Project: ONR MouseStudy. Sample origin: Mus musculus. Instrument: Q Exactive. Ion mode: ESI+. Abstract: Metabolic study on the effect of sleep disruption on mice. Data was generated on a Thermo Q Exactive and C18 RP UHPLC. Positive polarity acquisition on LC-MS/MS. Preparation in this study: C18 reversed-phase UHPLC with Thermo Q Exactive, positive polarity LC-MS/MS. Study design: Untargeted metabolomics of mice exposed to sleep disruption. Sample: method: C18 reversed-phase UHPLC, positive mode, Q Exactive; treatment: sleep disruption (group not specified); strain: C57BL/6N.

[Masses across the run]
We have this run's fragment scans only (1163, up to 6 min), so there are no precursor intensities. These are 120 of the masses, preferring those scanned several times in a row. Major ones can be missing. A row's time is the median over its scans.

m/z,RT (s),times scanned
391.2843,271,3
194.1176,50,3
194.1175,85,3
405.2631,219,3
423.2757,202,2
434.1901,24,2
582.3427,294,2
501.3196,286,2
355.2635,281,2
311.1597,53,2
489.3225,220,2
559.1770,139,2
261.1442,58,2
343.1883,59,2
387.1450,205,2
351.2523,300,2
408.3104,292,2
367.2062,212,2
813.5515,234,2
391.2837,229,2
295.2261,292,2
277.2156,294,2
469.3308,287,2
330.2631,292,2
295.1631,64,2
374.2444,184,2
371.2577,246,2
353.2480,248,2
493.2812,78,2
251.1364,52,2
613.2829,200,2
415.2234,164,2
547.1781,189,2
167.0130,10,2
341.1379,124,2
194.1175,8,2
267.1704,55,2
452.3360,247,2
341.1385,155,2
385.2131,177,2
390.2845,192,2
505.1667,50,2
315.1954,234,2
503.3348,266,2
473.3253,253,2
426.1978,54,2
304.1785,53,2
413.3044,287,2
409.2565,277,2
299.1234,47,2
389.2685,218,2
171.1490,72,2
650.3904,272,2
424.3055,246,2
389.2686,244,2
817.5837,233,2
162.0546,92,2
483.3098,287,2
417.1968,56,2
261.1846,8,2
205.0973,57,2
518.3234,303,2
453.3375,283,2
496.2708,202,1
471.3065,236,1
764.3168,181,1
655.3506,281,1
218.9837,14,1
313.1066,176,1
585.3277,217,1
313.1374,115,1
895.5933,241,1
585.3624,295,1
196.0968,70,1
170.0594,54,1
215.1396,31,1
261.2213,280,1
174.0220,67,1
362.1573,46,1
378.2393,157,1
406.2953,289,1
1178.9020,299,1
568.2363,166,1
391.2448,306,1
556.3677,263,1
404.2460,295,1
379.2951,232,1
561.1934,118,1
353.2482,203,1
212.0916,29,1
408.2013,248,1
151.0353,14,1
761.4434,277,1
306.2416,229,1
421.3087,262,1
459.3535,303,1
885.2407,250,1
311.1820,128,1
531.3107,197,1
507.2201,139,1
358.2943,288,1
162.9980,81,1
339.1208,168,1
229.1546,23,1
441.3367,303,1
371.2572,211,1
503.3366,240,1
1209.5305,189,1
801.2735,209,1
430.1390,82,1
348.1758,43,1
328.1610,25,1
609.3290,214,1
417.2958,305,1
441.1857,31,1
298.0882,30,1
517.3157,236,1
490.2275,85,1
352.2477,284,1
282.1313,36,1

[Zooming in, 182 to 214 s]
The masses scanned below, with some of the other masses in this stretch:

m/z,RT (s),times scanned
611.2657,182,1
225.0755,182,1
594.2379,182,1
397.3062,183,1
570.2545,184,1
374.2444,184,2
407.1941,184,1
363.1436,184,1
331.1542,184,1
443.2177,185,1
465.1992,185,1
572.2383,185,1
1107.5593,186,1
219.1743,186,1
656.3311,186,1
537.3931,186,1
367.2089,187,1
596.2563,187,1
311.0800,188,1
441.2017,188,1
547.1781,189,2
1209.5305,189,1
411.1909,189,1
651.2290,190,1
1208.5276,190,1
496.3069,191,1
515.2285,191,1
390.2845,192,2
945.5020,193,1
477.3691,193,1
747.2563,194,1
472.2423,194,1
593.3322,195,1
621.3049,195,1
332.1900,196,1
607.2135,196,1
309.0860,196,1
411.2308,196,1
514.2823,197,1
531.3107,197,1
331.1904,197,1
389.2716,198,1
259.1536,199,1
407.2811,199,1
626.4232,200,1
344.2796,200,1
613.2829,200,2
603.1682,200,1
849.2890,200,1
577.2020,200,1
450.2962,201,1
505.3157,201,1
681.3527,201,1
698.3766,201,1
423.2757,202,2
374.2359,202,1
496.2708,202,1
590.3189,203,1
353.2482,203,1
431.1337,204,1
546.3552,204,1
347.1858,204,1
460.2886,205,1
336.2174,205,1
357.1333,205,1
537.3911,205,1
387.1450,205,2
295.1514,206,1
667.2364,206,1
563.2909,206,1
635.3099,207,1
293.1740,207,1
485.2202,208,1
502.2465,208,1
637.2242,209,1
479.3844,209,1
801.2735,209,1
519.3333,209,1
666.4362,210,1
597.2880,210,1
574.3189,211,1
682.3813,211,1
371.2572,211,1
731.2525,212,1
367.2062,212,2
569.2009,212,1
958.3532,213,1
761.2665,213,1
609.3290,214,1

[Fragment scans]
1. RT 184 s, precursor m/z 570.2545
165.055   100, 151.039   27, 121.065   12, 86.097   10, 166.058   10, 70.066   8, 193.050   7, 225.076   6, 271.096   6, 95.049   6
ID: C27H40NO12+; most likely C27H36O12 as [M+NH4]+. No structure assigned. Confidence 0.71.
Peak assignments:
- 95.049: C6H7O+
- 121.065: C8H9O+
- 151.039: C8H7O3+
- 165.055: C9H9O3+
- 193.050: C10H9O4+
- 225.076: C11H13O5+
- 271.096: C16H15O4+
Possible structures for C27H36O12 [M+NH4]+ (probability):
- 9% CC=C1C(OC2CC(CO)C(O)C(O)C2O)OC=C(C(=O)OC)C1CC(=O)OCC(OC)c1ccc(O)cc1 (in silico)
- 4% CC=C1C(OC2CC(CO)C(O)C(O)C2O)OC=C(C(=O)OC)C1CC(=O)OCCc1ccc(OC)c(O)c1 (in silico)
- 87% not listed

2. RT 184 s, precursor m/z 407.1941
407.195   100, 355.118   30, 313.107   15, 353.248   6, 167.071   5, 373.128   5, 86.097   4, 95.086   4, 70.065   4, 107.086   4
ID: Low-mass fragments fit 107.086 C8H11+, 95.086 C7H11+, 86.097 C5H12N+, 70.065 C4H8N+.

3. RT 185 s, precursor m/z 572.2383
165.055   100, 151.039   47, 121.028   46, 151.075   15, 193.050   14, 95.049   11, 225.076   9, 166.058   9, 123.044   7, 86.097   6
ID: Low-mass fragments fit 95.049 C6H7O+, 86.097 C5H12N+.

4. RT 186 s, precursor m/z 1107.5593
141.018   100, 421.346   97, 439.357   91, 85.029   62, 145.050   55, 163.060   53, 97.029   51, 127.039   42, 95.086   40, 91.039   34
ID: [M+H]+ of C53H86O24; a weak lead is CC1(C)CC2C3=CCC4C5(C)CCC(OC6OC(C(=O)O)C(O)C(O)C6OC6OC(CO)C(O)C(O)C6OC6OC(CO)C(O)C(O)C6O)C(C)(CO)C5CCC4(C)C3(C)CCC2(C)C(OC2OCC(O)C(O)C2O)C1O or something close to it. Confidence 0.53.
Peak assignments:
- 85.029: C4H5O2+
- 91.039: C3H7O3+
- 95.086: C7H11+
- 97.029: C5H5O2+
- 127.039: C6H7O3+
- 141.018: C6H5O4+
- 145.050: C6H9O4+
- 163.060: C6H11O5+
- 421.346: C30H45O+
- 439.357: C30H47O2+

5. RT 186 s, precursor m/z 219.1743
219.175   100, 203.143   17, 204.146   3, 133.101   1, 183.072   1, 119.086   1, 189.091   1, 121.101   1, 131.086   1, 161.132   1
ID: C15H23O+; most likely C15H22O as [M+H]+. No structure assigned. Confidence 0.91.
Peak assignments:
- 119.086: C9H11+
- 121.101: C9H13+ (loss of C6H10O)
- 131.086: C10H11+ (loss of C5H12O)
- 133.101: C10H13+ (loss of C5H10O)
- 161.132: C12H17+ (loss of C3H6O)
- 203.143: C14H19O+ (loss of CH4)
- 219.175: C15H23O+ (precursor)
Possible structures for C15H22O [M+H]+ (probability):
- 27% 3,5-Di-tert-butylbenzaldehyde, CC(C)(C)c1cc(C=O)cc(C(C)(C)C)c1
- 73% not listed

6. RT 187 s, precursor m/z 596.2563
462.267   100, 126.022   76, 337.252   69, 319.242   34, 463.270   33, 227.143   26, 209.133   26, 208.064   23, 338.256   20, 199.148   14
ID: [M+H]+ of C26H45NO10S2; a weak lead is 3-Sulfocholyltaurine, CC(CCC(=O)NCCS(=O)(=O)O)C1CCC2C3C(O)CC4CC(OS(=O)(=O)O)CCC4(C)C3CC(O)C12C or something close to it. Confidence 0.52. Class: Steroids and steroid derivatives.
Peak assignments:
- 126.022: C2H8NO3S+
- 199.148: C15H19+
- 208.064: C7H14NO4S+
- 209.133: C16H17+
- 227.143: C16H19O+
- 319.242: C24H31+
- 337.252: C24H33O+
- 462.267: C22H40NO9+
Possible structures for C26H45NO10S2 [M+H]+ (probability):
- 40% 3-Sulfocholyltaurine, CC(CCC(=O)NCCS(=O)(=O)O)C1CCC2C3C(O)CC4CC(OS(=O)(=O)O)CCC4(C)C3CC(O)C12C
- 13% CC(CCC(=O)NCCS(=O)(=O)O)C1CCC2C3C(OS(=O)(=O)O)CC4CC(O)CCC4(C)C3CC(O)C12C
- 6% CC(CCC(=O)NCCS(=O)(=O)O)C1CCC2C3C(OS(=O)(=O)O)C(O)C4CC(O)CCC4(C)C3CCC12C
- 41% not listed

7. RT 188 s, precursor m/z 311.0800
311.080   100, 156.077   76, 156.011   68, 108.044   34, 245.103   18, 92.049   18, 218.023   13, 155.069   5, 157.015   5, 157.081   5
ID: Putatively Sulfadimethoxine (C12H14N4O4S, [M+H]+): COc1cc(NS(=O)(=O)c2ccc(N)cc2)nc(OC)n1 The spectrum does not separate it from Sulfadoxine (COc1ncnc(NS(=O)(=O)c2ccc(N)cc2)c1OC).
Peak assignments:
- 92.049: C6H6N+
- 108.044: C6H6NO+
- 156.011: C6H6NO2S+
- 156.077: C6H10N3O2+
- 218.023: C6H8N3O4S+ (loss of C6H7N)
- 245.103: C12H13N4O2+ (loss of H2O2S)
- 311.080: C12H15N4O4S+ (precursor)

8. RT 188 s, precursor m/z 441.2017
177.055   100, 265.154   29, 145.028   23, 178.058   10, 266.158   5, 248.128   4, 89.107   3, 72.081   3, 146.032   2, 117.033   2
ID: Neutral formula C24H28N2O6 ([M+H]+); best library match Diferuloyl putrescine, SMILES COc1cc(C=CC(=O)NCCCCNC(=O)C=Cc2ccc(O)c(OC)c2)ccc1O. Belongs to Benzenoids / Phenols.
Peak assignments:
- 117.033: C8H5O+
- 145.028: C9H5O2+
- 177.055: C10H9O3+ feruloyl acylium
- 248.128: C14H18NO3+ (*CCCCNC(=O)C=Cc1ccc(O)c(OC)c1)
- 265.154: C14H21N2O3+ (*NCCCCNC(=O)C=Cc1ccc(O)c(OC)c1)

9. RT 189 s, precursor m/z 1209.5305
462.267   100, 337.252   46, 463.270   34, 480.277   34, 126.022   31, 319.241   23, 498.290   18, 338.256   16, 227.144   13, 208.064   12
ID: No confident match or formula.

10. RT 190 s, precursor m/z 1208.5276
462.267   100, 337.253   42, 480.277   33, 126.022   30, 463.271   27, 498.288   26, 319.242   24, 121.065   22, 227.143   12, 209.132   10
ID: Appears at about the same time as scan 6, and the two masses fit one molecule, C26H45NO10S2, as [M+H]+ there and [2M+NH4]+ here. From this scan alone: Low-mass fragments fit 121.065 C8H9O+.

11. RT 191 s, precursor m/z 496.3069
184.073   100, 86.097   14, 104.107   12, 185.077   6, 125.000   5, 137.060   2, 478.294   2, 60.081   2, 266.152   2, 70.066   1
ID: Low-mass fragments fit 104.107 C5H14NO+, 86.097 C5H12N+.

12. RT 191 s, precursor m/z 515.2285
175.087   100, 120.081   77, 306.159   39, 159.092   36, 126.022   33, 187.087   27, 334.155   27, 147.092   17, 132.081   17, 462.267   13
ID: Likely NC(Cc1ccccc1)C(=O)NC(Cc1c[nH]c2ccccc12)C(=O)NC(Cc1ccc(O)cc1)C(=O)O or a close isomer (C29H30N4O5, [M+H]+). Confidence 0.77. Class: Polypeptides.
Peak assignments:
- 120.081: C8H10N+
- 132.081: C9H10N+
- 147.092: C9H11N2+
- 159.092: C10H11N2+
- 175.087: C10H11N2O+
- 187.087: C11H11N2O+
- 306.159: C19H20N3O+
- 334.155: C20H20N3O2+

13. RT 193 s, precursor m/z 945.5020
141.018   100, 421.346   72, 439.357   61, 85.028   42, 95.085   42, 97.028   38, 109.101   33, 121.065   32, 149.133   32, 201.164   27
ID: Low-mass fragments fit 149.133 C11H17+, 109.101 C8H13+, 95.085 C7H11+, 85.028 C4H5O2+.

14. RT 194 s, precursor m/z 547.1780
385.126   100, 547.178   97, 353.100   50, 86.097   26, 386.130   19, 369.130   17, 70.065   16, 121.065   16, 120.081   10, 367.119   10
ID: Losses from the precursor: C6H10O5 to 385.126. Low-mass fragments fit 120.081 C8H10N+, 86.097 C5H12N+, 70.065 C4H8N+. Commonly read as 86.097 (leucine or isoleucine immonium), 70.065 (proline immonium), though other structures fit. Ranked ion formulas (unconfirmed): C22H31N2O14+, score 0.16.

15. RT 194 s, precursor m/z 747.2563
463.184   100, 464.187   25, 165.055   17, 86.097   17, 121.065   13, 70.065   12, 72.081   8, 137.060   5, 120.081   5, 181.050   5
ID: Low-mass fragments fit 120.081 C8H10N+, 86.097 C5H12N+, 72.081 C4H10N+, 70.065 C4H8N+. Commonly read as 86.097 (leucine or isoleucine immonium), though other structures fit. Ranked ion formulas (unconfirmed): C30H43N4O18+, score 0.17.

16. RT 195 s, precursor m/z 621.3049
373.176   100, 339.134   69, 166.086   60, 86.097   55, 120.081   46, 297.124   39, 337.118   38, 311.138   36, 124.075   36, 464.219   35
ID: Low-mass fragments fit 120.081 C8H10N+, 86.097 C5H12N+. Commonly read as 120.081 (phenylalanine immonium), 86.097 (leucine or isoleucine immonium), though other structures fit. Ranked ion formulas (unconfirmed): C37H41N4O5+, score 0.11.

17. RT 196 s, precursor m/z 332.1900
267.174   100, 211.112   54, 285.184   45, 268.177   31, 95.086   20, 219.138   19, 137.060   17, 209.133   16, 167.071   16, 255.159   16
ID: Best ion formula, uncertain: C16H30NO4S+. This scan alone may not settle the call. Some main peaks are unassigned, so the spectrum may be mixed.

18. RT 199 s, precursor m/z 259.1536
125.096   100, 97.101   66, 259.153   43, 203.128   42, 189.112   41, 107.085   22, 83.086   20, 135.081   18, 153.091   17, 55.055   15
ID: C13H23O5+; most likely C13H22O5 as [M+H]+. No structure assigned. Confidence 0.86.
Peak assignments:
- 55.055: C4H7+
- 83.086: C6H11+
- 97.101: C7H13+
- 107.085: C8H11+
- 125.096: C8H13O+
- 135.081: C9H11O+
- 153.091: C9H13O2+
- 189.112: C9H17O4+ (loss of C4H6O)
- 203.128: C10H19O4+ (loss of C3H4O)
- 259.153: C13H23O5+ (precursor)
Possible structures for C13H22O5 [M+H]+ (probability):
- 5% COC(=O)CCCCCCCC(=O)OCC1CO1 (in silico)
- 4% 9-[(3-methyloxiran-2-yl)methoxy]-9-oxononanoic acid, CC1OC1COC(=O)CCCCCCCC(=O)O
- 3% 10-(oxiran-2-ylmethoxy)-10-oxodecanoic acid, O=C(O)CCCCCCCCC(=O)OCC1CO1
- 88% not listed

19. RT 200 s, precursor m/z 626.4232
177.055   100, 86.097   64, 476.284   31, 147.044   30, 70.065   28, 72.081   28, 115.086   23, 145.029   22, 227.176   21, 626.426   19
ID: Best ion formula, uncertain: C30H56N7O7+. This scan alone may not settle the call. Confidence 0.72.
Peak assignments:
- 70.065: C4H8N+
- 72.081: C4H10N+
- 86.097: C5H12N+
- 115.086: C5H11N2O+
- 145.029: C9H5O2+
- 147.044: C9H7O2+
- 177.055: C10H9O3+
- 227.176: C12H23N2O2+
- 476.284: C19H38N7O7+
- 626.426: C30H56N7O7+ (precursor)

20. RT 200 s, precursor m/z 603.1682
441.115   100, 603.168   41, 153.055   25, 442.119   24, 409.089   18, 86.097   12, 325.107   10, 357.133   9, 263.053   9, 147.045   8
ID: Losses from the precursor: C6H10O5 to 441.115. Low-mass fragments fit 86.097 C5H12N+.

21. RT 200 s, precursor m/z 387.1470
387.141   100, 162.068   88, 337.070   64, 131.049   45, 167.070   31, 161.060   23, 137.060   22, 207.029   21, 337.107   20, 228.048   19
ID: No confident match or formula.

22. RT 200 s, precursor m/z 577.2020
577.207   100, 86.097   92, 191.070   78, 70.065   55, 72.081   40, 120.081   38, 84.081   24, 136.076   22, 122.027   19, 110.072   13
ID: Low-mass fragments fit 120.081 C8H10N+, 86.097 C5H12N+, 84.081 C5H10N+, 72.081 C4H10N+, 70.065 C4H8N+. Commonly read as 120.081 (phenylalanine immonium), 86.097 (leucine or isoleucine immonium), 84.081 (lysine or pipecolate immonium), though other structures fit.

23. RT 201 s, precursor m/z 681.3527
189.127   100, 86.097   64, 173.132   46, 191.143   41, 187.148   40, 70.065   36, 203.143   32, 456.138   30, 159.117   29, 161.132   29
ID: Low-mass fragments fit 173.132 C13H17+, 161.132 C12H17+, 159.117 C12H15+, 86.097 C5H12N+, 70.065 C4H8N+. Commonly read as 86.097 (leucine or isoleucine immonium), 70.065 (proline immonium), though other structures fit.

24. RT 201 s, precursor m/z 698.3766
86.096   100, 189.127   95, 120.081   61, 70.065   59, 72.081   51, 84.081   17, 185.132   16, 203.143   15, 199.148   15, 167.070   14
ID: Low-mass fragments fit 120.081 C8H10N+, 86.096 C5H12N+, 84.081 C5H10N+, 72.081 C4H10N+, 70.065 C4H8N+. Commonly read as 120.081 (phenylalanine immonium), 86.096 (leucine or isoleucine immonium), 84.081 (lysine or pipecolate immonium), though other structures fit. Ranked ion formulas (unconfirmed): C35H56NO13+, score 0.12.

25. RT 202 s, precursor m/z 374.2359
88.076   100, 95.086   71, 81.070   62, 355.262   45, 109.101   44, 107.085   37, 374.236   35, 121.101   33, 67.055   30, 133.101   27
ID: Ranked ion formulas (unconfirmed): C19H36NO4S+, score 0.80. Top candidate: [M+H]+ of C19H35NO4S. Under C19H36NO4S+: fragment formulas: 133.101 C10H13+, 121.101 C9H13+, 109.101 C8H13+, 107.085 C8H11+, 95.086 C7H11+, 88.076 C4H10NO+, 81.070 C6H9+, 67.055 C5H7+.

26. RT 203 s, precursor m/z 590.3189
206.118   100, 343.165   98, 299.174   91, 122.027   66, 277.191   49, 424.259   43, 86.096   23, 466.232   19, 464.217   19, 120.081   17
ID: Low-mass fragments fit 120.081 C8H10N+, 86.096 C5H12N+. Commonly read as 120.081 (phenylalanine immonium), 86.096 (leucine or isoleucine immonium), though other structures fit.

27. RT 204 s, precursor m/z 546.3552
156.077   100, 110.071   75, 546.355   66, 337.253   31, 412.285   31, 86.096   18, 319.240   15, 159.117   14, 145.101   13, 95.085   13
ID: Formula C30H47N3O6, ion [M+H]+. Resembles His-CA (C1(O)CC2C(C(O)CC3CC(O)CCC32C)C2CCC(C(C)CCC(=O)NC(Cc3c[nH]cn3)C(=O)O)C12C) but not peak for peak; possibly an isomer. Could also be CC(CCC(=O)O)C1CCC2C3C(O)CC4CC(NC(Cc5cnc[nH]5)C(=O)O)CCC4(C)C3CC(O)C12C.
Peak assignments:
- 95.085: C7H11+
- 110.071: C5H8N3+
- 145.101: C11H13+
- 156.077: C6H10N3O2+
- 159.117: C12H15+
- 337.253: C24H33O+
- 546.355: C30H48N3O6+ (precursor)

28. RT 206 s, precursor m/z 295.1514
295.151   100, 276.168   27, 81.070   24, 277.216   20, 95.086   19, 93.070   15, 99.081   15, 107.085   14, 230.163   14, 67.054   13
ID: Low-mass fragments fit 107.085 C8H11+, 99.081 C6H11O+, 95.086 C7H11+, 93.070 C7H9+, 81.070 C6H9+, 67.054 C5H7+.

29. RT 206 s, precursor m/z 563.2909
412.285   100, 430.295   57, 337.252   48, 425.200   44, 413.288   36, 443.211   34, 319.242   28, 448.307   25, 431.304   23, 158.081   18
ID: Low-mass fragments fit 158.081 C7H12NO3+.

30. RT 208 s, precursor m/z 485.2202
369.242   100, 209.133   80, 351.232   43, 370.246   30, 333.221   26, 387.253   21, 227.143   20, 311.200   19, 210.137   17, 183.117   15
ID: C24H37O8S+; most likely C24H36O8S as [M+H]+. No structure assigned.

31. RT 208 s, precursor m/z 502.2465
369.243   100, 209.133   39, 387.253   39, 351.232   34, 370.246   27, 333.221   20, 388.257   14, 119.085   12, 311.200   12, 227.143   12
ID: Appears at about the same time as scan 30, and the two masses fit one molecule, C24H36O8S, as [M+H]+ there and [M+NH4]+ here. So this ion is probably C24H40NO8S+.

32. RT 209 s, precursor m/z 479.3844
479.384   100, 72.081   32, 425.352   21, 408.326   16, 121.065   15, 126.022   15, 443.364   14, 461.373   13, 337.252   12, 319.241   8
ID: [M+H]+ of C28H50N2O4; best candidate, uncertain: Putrescine-CA, CC(CCC(=O)NCCCCN)C1CCC2C3C(O)CC4CC(O)CCC4(C)C3CC(O)C12C. Confidence 0.55. Class: Steroids and steroid derivatives.
Peak assignments:
- 72.081: C4H10N+
- 121.065: C8H9O+
- 408.326: C28H42NO+
- 425.352: C28H45N2O+ (loss of 3 H2O)
- 443.364: C28H47N2O2+ (loss of 2 H2O)
- 461.373: C28H49N2O3+ (loss of H2O)
- 479.384: C28H51N2O4+ (precursor)
Possible structures for C28H50N2O4 [M+H]+ (probability):
- 55% Putrescine-CA, CC(CCC(=O)NCCCCN)C1CCC2C3C(O)CC4CC(O)CCC4(C)C3CC(O)C12C
- 6% CC(CCC(=O)NCCCCN)C1CCC2C3C(O)C(O)C4CC(O)CCC4(C)C3CCC12C (in silico)
- 39% not listed

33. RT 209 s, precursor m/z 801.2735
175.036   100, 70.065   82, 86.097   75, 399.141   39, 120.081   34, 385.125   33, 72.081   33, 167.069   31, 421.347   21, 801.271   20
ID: Low-mass fragments fit 120.081 C8H10N+, 86.097 C5H12N+, 72.081 C4H10N+, 70.065 C4H8N+. Commonly read as 120.081 (phenylalanine immonium), 86.097 (leucine or isoleucine immonium), 70.065 (proline immonium), though other structures fit.

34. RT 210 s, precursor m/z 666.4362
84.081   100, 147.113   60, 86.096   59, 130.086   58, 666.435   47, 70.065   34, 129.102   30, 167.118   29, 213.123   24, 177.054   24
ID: Low-mass fragments fit 147.113 C6H15N2O2+, 86.096 C5H12N+, 84.081 C5H10N+, 70.065 C4H8N+. Commonly read as 86.096 (leucine or isoleucine immonium), 84.081 (lysine or pipecolate immonium), 70.065 (proline immonium), though other structures fit.

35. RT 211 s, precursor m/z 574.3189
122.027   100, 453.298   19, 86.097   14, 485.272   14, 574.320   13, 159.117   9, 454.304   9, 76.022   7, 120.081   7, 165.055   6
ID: Ranked ion formulas (unconfirmed): C32H48NO6S+, score 0.64. Under C32H48NO6S+: assigned ions: 485.272 C29H41O4S+, 453.298 C29H41O4+, 165.055 C9H9O3+, 159.117 C12H15+, 122.027 C3H8NO2S+, 120.081 C8H10N+, 86.097 C5H12N+, 76.022 C2H6NS+.

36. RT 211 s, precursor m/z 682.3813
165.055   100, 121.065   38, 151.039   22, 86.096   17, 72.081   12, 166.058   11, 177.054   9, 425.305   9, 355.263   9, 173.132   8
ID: Best ion formula, uncertain: C35H56NO12+. This scan alone may not settle the call. Confidence 0.71.
Peak assignments:
- 121.065: C8H9O+
- 151.039: C8H7O3+
- 165.055: C9H9O3+
- 173.132: C13H17+
- 177.054: C10H9O3+
- 355.263: C24H35O2+
- 425.305: C28H41O3+

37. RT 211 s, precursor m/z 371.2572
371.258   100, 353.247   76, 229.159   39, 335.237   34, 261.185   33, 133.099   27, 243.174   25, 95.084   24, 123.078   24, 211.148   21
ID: Ion formula C24H35O3+; adduct and structure open. Confidence 1.00.
Peak assignments:
- 211.148: C16H19+
- 229.159: C16H21O+
- 243.174: C17H23O+
- 261.185: C17H25O2+
- 335.237: C24H31O+ (loss of 2 H2O)
- 353.247: C24H33O2+ (loss of H2O)
- 371.258: C24H35O3+ (precursor)

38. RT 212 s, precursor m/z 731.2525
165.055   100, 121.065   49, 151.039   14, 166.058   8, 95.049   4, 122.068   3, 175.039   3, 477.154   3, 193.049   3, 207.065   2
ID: Best ion formula, uncertain: C36H43O16+. Confidence 0.69.
Peak assignments:
- 121.065: C8H9O+
- 151.039: C8H7O3+
- 165.055: C9H9O3+

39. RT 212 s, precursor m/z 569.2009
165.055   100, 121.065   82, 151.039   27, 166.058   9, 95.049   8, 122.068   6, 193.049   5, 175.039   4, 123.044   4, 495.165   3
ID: Best ion formula, uncertain: C30H33O11+. Confidence 0.82.
Peak assignments:
- 95.049: C6H7O+
- 121.065: C8H9O+
- 151.039: C8H7O3+
- 165.055: C9H9O3+
- 175.039: C10H7O3+
- 193.049: C10H9O4+

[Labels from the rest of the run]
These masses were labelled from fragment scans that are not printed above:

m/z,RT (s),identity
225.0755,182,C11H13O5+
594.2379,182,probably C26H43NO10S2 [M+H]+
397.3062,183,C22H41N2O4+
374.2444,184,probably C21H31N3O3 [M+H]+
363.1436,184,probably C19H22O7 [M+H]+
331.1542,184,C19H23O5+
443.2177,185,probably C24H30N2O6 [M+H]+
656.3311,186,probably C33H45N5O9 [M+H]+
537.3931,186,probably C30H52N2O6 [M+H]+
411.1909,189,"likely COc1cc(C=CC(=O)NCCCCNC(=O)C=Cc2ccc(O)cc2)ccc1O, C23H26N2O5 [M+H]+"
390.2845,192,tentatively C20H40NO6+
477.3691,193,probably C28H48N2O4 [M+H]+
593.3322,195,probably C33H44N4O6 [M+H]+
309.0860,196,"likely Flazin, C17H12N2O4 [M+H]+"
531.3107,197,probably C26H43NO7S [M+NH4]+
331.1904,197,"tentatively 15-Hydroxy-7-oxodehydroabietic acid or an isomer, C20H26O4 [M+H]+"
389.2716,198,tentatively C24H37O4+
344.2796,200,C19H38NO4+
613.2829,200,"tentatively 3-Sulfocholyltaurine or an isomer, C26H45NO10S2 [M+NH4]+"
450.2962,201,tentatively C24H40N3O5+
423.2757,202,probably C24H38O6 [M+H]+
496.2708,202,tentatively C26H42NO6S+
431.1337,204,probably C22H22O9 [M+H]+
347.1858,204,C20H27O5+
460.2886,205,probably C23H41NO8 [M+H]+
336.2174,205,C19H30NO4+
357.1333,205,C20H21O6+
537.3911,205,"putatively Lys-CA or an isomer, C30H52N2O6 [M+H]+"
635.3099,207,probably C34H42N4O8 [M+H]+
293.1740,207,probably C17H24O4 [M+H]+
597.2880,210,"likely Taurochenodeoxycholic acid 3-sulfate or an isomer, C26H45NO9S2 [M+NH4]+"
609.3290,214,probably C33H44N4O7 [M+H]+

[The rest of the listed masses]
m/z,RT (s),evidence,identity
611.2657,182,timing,probably [M+NH4]+ of the molecule that gives 594.2379 (C26H43NO10S2)
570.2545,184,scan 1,probably C27H36O12 [M+NH4]+
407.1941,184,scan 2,unlabelled
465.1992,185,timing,probably [M+Na]+ of the molecule that gives 443.2177 (C24H30N2O6)
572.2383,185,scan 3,unlabelled
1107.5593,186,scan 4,"tentatively CC1(C)CC2C3=CCC4C5(C)CCC(OC6OC(C(=O)O)C(O)C(O)C6OC6OC(CO)C(O)C(O)C6OC6OC(CO)C(O)C(O)C6O)C(C)(CO)C5CCC4(C)C3(C)CCC2(C)C(OC2OCC(O)C(O)C2O)C1O or an isomer, C53H86O24 [M+H]+"
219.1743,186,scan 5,probably C15H22O [M+H]+
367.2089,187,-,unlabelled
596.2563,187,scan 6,"tentatively 3-Sulfocholyltaurine or an isomer, C26H45NO10S2 [M+H]+"
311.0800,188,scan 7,"putatively Sulfadimethoxine or an isomer, C12H14N4O4S [M+H]+, often an added standard"
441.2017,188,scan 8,"putatively Diferuloyl putrescine, C24H28N2O6 [M+H]+"
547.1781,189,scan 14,unlabelled
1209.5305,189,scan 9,unlabelled
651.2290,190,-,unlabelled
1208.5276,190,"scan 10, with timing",probably [2M+NH4]+ of the molecule that gives 596.2563 (tentatively 3-Sulfocholyltaurine or an isomer)
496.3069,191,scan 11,unlabelled
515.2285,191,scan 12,"likely NC(Cc1ccccc1)C(=O)NC(Cc1c[nH]c2ccccc12)C(=O)NC(Cc1ccc(O)cc1)C(=O)O or an isomer, C29H30N4O5 [M+H]+"
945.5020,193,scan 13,unlabelled
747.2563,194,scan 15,unlabelled
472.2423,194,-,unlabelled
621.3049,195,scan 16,unlabelled
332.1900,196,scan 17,tentatively C16H30NO4S+ (the spectrum may be mixed)
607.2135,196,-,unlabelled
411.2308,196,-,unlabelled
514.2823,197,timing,probably [M+H]+ of the molecule that gives 531.3107 (C26H43NO7S)
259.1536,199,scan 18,probably C13H22O5 [M+H]+
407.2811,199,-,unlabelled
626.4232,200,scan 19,tentatively C30H56N7O7+
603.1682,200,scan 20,unlabelled
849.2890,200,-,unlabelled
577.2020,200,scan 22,unlabelled
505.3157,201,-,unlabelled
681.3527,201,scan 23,unlabelled
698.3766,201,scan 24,unlabelled
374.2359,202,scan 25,unlabelled
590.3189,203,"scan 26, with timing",probably [M+2Na-H]+ of the molecule that gives 546.3552 (tentatively His-CA or an isomer)
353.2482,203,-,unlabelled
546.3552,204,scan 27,"tentatively His-CA or an isomer, C30H47N3O6 [M+H]+"
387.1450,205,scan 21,unlabelled
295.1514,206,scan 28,unlabelled
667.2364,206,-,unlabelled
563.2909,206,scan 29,unlabelled
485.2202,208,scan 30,probably C24H36O8S [M+H]+
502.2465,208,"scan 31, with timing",probably [M+NH4]+ of the molecule that gives 485.2202 (C24H36O8S)
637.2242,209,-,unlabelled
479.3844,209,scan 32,"tentatively Putrescine-CA, C28H50N2O4 [M+H]+"
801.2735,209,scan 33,unlabelled
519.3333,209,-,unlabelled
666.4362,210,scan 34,unlabelled
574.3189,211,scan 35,unlabelled
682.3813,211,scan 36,tentatively C35H56NO12+
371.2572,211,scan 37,C24H35O3+
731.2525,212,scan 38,tentatively C36H43O16+
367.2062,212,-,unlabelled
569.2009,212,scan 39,tentatively C30H33O11+
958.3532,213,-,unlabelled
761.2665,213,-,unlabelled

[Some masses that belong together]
- At 182 s, 2 masses probably come from one molecule, C26H43NO10S2: 594.2379 [M+H]+ and 611.2657 [M+NH4]+.
- At 185 s, 2 masses probably come from one molecule, C24H30N2O6: 443.2177 [M+H]+ and 465.1992 [M+Na]+.
- At 187 s, 2 masses probably come from one molecule, tentatively 3-Sulfocholyltaurine or an isomer (C26H45NO10S2): 596.2563 [M+H]+ and 1208.5276 [2M+NH4]+.
- At 197 s, 2 masses probably come from one molecule, C26H43NO7S: 531.3107 [M+NH4]+ and 514.2823 [M+H]+.
- At 204 s, 2 masses probably come from one molecule, tentatively His-CA or an isomer (C30H47N3O6): 546.3552 [M+H]+ and 590.3189 [M+2Na-H]+.
- At 208 s, 2 masses probably come from one molecule, C24H36O8S: 485.2202 [M+H]+ and 502.2465 [M+NH4]+.